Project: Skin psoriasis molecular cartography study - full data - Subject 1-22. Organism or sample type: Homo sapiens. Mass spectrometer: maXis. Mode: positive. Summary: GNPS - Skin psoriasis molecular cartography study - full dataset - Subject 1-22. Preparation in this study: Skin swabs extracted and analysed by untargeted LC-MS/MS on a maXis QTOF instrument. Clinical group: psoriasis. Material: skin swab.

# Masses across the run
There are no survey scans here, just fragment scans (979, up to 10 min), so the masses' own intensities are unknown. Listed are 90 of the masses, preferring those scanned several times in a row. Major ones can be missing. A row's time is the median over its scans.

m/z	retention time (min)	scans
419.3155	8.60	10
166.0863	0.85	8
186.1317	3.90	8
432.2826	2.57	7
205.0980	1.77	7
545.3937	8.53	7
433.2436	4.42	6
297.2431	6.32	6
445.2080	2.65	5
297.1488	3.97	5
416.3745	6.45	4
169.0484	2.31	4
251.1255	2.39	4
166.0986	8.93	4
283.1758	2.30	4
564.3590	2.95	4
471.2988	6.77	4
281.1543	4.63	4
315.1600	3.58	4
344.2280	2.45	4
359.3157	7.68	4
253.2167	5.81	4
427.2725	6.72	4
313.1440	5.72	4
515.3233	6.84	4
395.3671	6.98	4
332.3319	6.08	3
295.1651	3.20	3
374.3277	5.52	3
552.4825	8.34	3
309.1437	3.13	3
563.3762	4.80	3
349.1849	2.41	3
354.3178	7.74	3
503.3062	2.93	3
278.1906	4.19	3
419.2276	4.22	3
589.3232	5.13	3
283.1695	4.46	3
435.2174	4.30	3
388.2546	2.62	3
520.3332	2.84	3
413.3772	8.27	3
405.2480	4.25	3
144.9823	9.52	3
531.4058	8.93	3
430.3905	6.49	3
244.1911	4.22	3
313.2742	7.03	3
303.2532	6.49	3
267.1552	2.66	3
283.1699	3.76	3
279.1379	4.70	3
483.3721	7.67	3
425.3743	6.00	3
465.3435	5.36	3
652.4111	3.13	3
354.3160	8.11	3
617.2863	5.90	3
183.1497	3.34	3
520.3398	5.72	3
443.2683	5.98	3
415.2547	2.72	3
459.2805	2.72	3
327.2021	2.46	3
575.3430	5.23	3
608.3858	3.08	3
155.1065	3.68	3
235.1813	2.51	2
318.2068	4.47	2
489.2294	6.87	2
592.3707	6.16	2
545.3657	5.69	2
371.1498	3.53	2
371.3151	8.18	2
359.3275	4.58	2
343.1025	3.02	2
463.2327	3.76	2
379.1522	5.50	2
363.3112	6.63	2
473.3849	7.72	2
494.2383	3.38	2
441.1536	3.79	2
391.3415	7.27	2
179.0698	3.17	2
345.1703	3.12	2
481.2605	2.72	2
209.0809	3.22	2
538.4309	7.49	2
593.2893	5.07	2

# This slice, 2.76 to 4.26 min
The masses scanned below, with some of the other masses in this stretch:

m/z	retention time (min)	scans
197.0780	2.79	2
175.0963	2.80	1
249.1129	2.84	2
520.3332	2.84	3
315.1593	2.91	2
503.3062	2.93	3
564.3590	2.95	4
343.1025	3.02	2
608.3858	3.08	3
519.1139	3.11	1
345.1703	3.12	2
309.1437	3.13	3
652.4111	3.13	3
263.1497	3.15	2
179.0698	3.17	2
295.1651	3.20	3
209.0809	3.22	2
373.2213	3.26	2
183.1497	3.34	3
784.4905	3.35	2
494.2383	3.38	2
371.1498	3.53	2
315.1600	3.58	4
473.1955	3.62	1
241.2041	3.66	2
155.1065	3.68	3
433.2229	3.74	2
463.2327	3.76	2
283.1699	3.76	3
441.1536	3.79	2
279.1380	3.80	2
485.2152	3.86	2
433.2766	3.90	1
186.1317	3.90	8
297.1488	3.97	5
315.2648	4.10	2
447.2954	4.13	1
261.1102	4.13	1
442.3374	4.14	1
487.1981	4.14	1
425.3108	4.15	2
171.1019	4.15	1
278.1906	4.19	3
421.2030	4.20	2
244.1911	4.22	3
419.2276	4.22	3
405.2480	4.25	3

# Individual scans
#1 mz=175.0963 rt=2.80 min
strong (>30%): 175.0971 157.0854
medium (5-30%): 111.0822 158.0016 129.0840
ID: Likely formula C8H14O4 ([M+H]+, ion C8H15O4+). Estimated probability 0.94.
Ranked candidates for C8H14O4 [M+H]+: Suberic acid, O=C(O)CCCCCCC(=O)O 0.11 | none of these 0.89
Peak formulas, by exact mass: 175.0971 precursor | 157.0854 C8H13O3+ (loss of H2O)

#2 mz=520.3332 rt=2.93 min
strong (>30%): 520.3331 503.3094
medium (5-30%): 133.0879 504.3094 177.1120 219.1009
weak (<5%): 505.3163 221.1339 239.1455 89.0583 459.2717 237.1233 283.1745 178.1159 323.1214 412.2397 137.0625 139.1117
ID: Ion formula C22H50NO12+; adduct and structure open. Estimated probability 1.00. Class: Organooxygen compounds.
Peak formulas, by exact mass: 520.3331 precursor | 503.3094 C22H47O12+ (loss of NH3) | 221.1339 C17H17+ | 219.1009 C13H15O3+ | 177.1120 C8H17O4+

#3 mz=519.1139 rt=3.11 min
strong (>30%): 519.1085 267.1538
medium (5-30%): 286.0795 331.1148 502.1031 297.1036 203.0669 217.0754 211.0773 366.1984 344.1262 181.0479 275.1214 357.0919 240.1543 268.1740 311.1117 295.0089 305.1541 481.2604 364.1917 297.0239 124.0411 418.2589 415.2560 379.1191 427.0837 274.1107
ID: Best ion formula, uncertain: C22H24NaO13+. This ion alone may not settle the call.

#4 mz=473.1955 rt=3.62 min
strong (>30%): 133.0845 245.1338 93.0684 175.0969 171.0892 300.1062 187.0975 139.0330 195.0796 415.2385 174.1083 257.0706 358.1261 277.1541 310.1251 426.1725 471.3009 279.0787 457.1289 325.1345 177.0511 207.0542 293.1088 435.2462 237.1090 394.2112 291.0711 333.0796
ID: Best ion formula, uncertain: C20H34NaO11+. This ion alone may not settle the call.

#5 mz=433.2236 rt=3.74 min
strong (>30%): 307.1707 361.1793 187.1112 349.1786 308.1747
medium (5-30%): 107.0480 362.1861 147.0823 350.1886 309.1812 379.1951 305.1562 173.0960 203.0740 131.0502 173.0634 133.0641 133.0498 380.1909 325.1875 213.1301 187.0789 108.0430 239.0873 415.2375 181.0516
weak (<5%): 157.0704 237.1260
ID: Likely formula C24H32O7 ([M+H]+, ion C24H33O7+). Estimated probability 0.95.
Peak formulas, by exact mass: 362.1861 C24H26O3+• | 361.1793 C24H25O3+ | 350.1886 C23H26O3+• | 349.1786 C23H25O3+ | 307.1707 C21H23O2+ | 237.1260 C17H17O+ | 187.1112 C13H15O+ | 173.0960 C12H13O+ | 133.0641 C9H9O+ | 133.0498 C5H9O4+ | 131.0502 C9H7O+ | 107.0480 C7H7O+

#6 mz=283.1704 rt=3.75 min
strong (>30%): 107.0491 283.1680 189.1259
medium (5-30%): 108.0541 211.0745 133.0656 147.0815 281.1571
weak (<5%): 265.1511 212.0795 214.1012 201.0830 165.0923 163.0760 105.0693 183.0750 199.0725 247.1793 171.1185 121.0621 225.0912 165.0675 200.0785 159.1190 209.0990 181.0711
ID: Ion formula C19H23O2+; adduct and structure open. Estimated probability 1.00.
Ranked candidates for C19H24O3 [M+H-H2O]+: Centrolobol, Oc1ccc(CCCCC(O)CCc2ccc(O)cc2)cc1 0.10 | none of these 0.90
Peak formulas, by exact mass: 283.1680 precursor | 211.0745 C14H11O2+ (loss of C5H12) | 189.1259 C13H17O+ (loss of C6H6O) | 147.0815 C10H11O+ | 133.0656 C9H9O+ | 107.0491 C7H7O+

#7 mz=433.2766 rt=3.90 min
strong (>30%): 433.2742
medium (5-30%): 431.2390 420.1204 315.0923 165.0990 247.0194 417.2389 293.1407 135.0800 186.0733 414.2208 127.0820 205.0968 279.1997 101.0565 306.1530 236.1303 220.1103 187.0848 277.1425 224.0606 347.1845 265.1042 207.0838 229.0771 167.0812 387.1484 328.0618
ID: No formula scored well. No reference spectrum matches.

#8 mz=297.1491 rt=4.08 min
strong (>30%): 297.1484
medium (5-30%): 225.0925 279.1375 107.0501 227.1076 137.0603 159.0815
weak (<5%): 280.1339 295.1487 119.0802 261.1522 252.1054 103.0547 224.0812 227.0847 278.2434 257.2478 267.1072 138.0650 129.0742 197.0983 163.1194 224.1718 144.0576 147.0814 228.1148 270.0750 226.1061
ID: Ion formula C19H21O3+; adduct and structure open. Estimated probability 0.95.
Ranked candidates for C19H20O3 [M+H]+: Cryptotanshinone, CC1COC2=C1C(=O)C(=O)c1c2ccc2c1CCCC2(C)C 0.26 | Chiricanine B, CC1(C)Oc2cc(C=Cc3ccccc3)cc(O)c2CC1O 0.04 | none of these 0.70
Peak formulas, by exact mass: 297.1484 precursor | 279.1375 C19H19O2+ (loss of H2O) | 228.1148 C15H16O2+• | 227.1076 C15H15O2+ (loss of C4H6O) | 227.0847 C18H11+ | 225.0925 C15H13O2+ (loss of C4H8O) | 224.0812 C15H12O2+• | 159.0815 C11H11O+ | 147.0814 C10H11O+ | 144.0576 C10H8O+• | 137.0603 C8H9O2+ | 107.0501 C7H7O+ | 103.0547 C8H7+

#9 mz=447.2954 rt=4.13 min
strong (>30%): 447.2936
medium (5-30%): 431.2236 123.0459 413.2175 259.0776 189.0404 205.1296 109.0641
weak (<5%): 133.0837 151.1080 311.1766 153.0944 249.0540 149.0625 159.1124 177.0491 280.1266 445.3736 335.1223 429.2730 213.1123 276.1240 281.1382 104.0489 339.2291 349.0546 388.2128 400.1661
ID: Best ion formula, uncertain: C21H44NaO8+. This ion alone may not settle the call.

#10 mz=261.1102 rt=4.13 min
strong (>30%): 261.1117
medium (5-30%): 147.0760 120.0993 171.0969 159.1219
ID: Best ion formula, uncertain: C13H18NaO4+. This scan alone may not settle the call.

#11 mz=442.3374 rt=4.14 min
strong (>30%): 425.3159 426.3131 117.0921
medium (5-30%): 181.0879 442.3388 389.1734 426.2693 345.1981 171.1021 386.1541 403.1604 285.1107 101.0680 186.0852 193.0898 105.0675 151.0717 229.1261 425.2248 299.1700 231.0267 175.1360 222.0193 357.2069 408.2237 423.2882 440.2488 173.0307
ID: Ion formula C21H48NO8+; adduct and structure open. This scan alone may not settle the call.

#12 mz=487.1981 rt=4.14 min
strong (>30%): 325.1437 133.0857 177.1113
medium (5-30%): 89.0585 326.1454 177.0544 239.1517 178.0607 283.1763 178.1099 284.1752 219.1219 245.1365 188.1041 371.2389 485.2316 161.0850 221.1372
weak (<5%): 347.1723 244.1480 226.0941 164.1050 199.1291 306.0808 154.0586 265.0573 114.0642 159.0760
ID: Neutral losses: C6H10O5 to 325.1437. Fragments with one fitting formula: 89.0585 C4H9O2+. Commonly read as 89.0585 (polyethylene glycol unit), though other structures fit. No formula scored well. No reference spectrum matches.

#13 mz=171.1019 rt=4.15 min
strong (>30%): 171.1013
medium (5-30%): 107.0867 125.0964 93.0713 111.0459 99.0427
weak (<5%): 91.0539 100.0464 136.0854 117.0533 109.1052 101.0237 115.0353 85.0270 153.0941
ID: Ion formula C9H15O3+; adduct and structure open. This scan alone may not settle the call.

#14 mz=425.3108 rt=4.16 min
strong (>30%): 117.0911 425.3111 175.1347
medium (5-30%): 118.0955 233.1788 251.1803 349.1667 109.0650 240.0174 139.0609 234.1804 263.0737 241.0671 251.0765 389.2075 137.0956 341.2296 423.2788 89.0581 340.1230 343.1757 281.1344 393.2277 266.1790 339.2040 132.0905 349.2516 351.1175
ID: Tentatively PPG (7), CC(O)COC(C)COC(C)COC(C)COC(C)COC(C)COC(C)CO (C21H44O8, [M+H]+).

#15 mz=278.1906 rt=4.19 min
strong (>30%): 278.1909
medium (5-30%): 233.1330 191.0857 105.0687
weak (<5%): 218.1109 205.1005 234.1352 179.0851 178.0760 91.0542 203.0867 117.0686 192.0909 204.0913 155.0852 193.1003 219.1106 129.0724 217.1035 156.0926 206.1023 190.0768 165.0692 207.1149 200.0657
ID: Ion formula C20H24N+; adduct and structure open. Estimated probability 1.00. Class: Dibenzocycloheptenes.
Peak formulas, by exact mass: 278.1909 precursor | 233.1330 C18H17+ (loss of C2H7N) | 205.1005 C16H13+ (loss of C4H11N) | 193.1003 C15H13+ (loss of C5H11N) | 191.0857 C15H11+ (loss of C5H13N) | 179.0851 C14H11+ (loss of C6H13N) | 155.0852 C12H11+ | 117.0686 C9H9+ | 105.0687 C8H9+ | 91.0542 C7H7+

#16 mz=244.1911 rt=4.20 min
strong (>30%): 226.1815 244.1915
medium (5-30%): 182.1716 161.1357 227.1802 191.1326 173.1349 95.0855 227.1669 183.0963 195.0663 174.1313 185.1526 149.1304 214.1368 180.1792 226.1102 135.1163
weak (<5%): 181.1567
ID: Tentatively N-Undecanoylglycine, CCCCCCCCCCC(=O)NCC(=O)O or a related isomer (C13H25NO3, [M+H]+).

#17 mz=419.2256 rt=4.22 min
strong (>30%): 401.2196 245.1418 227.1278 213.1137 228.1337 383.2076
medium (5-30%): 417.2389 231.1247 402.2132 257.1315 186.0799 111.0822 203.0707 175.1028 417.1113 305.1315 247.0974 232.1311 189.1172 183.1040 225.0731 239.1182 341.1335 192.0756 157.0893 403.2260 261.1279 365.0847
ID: Best ion formula, uncertain: C20H35O9+.
Peak formulas, by exact mass: 401.2196 C20H33O8+ (loss of H2O) | 383.2076 C20H31O7+ (loss of 2 H2O) | 227.1278 C12H19O4+ | 203.0707 C12H11O3+

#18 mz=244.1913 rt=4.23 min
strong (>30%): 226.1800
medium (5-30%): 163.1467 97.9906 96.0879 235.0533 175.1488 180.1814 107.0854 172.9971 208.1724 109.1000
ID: Ion formula C13H26NO3+; adduct and structure open. Estimated probability 0.93.
Ranked candidates for C13H25NO3 [M+H]+: N-Undecanoylglycine, CCCCCCCCCCC(=O)NCC(=O)O 0.20 | none of these 0.80
Peak formulas, by exact mass: 226.1800 C13H24NO2+ (loss of H2O) | 163.1467 C12H19+ | 109.1000 C8H13+ | 107.0854 C8H11+

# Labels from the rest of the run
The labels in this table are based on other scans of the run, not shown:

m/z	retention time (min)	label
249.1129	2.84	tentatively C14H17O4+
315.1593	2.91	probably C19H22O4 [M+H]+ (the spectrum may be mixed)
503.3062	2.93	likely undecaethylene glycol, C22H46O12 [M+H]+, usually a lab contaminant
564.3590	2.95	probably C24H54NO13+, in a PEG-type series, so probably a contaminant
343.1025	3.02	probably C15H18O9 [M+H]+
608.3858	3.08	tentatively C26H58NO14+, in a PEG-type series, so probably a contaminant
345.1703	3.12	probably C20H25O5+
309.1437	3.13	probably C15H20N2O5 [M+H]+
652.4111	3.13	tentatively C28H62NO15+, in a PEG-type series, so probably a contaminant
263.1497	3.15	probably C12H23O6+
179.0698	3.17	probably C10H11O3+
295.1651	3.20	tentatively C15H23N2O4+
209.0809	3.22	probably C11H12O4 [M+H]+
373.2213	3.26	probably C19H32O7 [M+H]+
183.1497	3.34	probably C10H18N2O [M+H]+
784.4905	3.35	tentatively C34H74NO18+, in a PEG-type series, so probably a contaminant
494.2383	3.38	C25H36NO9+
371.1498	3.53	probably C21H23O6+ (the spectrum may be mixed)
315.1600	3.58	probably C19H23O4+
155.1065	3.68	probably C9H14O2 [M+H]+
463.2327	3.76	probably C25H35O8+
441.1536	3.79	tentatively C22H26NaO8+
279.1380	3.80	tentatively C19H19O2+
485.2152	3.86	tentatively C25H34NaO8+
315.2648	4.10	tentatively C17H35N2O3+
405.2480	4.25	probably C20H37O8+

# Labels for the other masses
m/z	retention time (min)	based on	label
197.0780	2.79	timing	probably [M+Na]+ of the molecule that gives 175.0963 (C8H14O4)
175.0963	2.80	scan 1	probably C8H14O4 [M+H]+
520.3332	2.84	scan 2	C22H50NO12+, in a PEG-type series, so probably a contaminant
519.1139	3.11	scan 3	tentatively C22H24NaO13+
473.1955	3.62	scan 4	tentatively C20H34NaO11+
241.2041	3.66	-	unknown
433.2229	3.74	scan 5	probably C24H32O7 [M+H]+
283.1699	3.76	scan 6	C19H23O2+
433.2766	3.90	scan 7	unknown
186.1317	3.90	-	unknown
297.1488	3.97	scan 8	C19H21O3+
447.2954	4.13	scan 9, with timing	probably [M+Na]+ of the molecule that gives 425.3108 (tentatively PPG (7)), usually a lab contaminant
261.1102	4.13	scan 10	tentatively C13H18NaO4+
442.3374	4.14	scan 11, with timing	probably [M+NH4]+ of the molecule that gives 425.3108 (tentatively PPG (7)), usually a lab contaminant
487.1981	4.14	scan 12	unknown
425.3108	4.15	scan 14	tentatively PPG (7), C21H44O8 [M+H]+, usually a lab contaminant
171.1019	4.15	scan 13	probably C9H15O3+
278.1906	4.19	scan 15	C20H24N+
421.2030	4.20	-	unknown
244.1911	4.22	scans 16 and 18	tentatively N-Undecanoylglycine or an isomer, C13H25NO3 [M+H]+
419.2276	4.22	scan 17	tentatively C20H35O9+

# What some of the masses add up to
- At 2.80 min, 2 masses probably come from one molecule, C8H14O4: 175.0963 [M+H]+ and 197.0780 [M+Na]+.
- At 4.15 min, 3 masses probably come from one molecule, tentatively PPG (7) (C21H44O8), usually a lab contaminant: 425.3108 [M+H]+, 447.2954 [M+Na]+ and 442.3374 [M+NH4]+.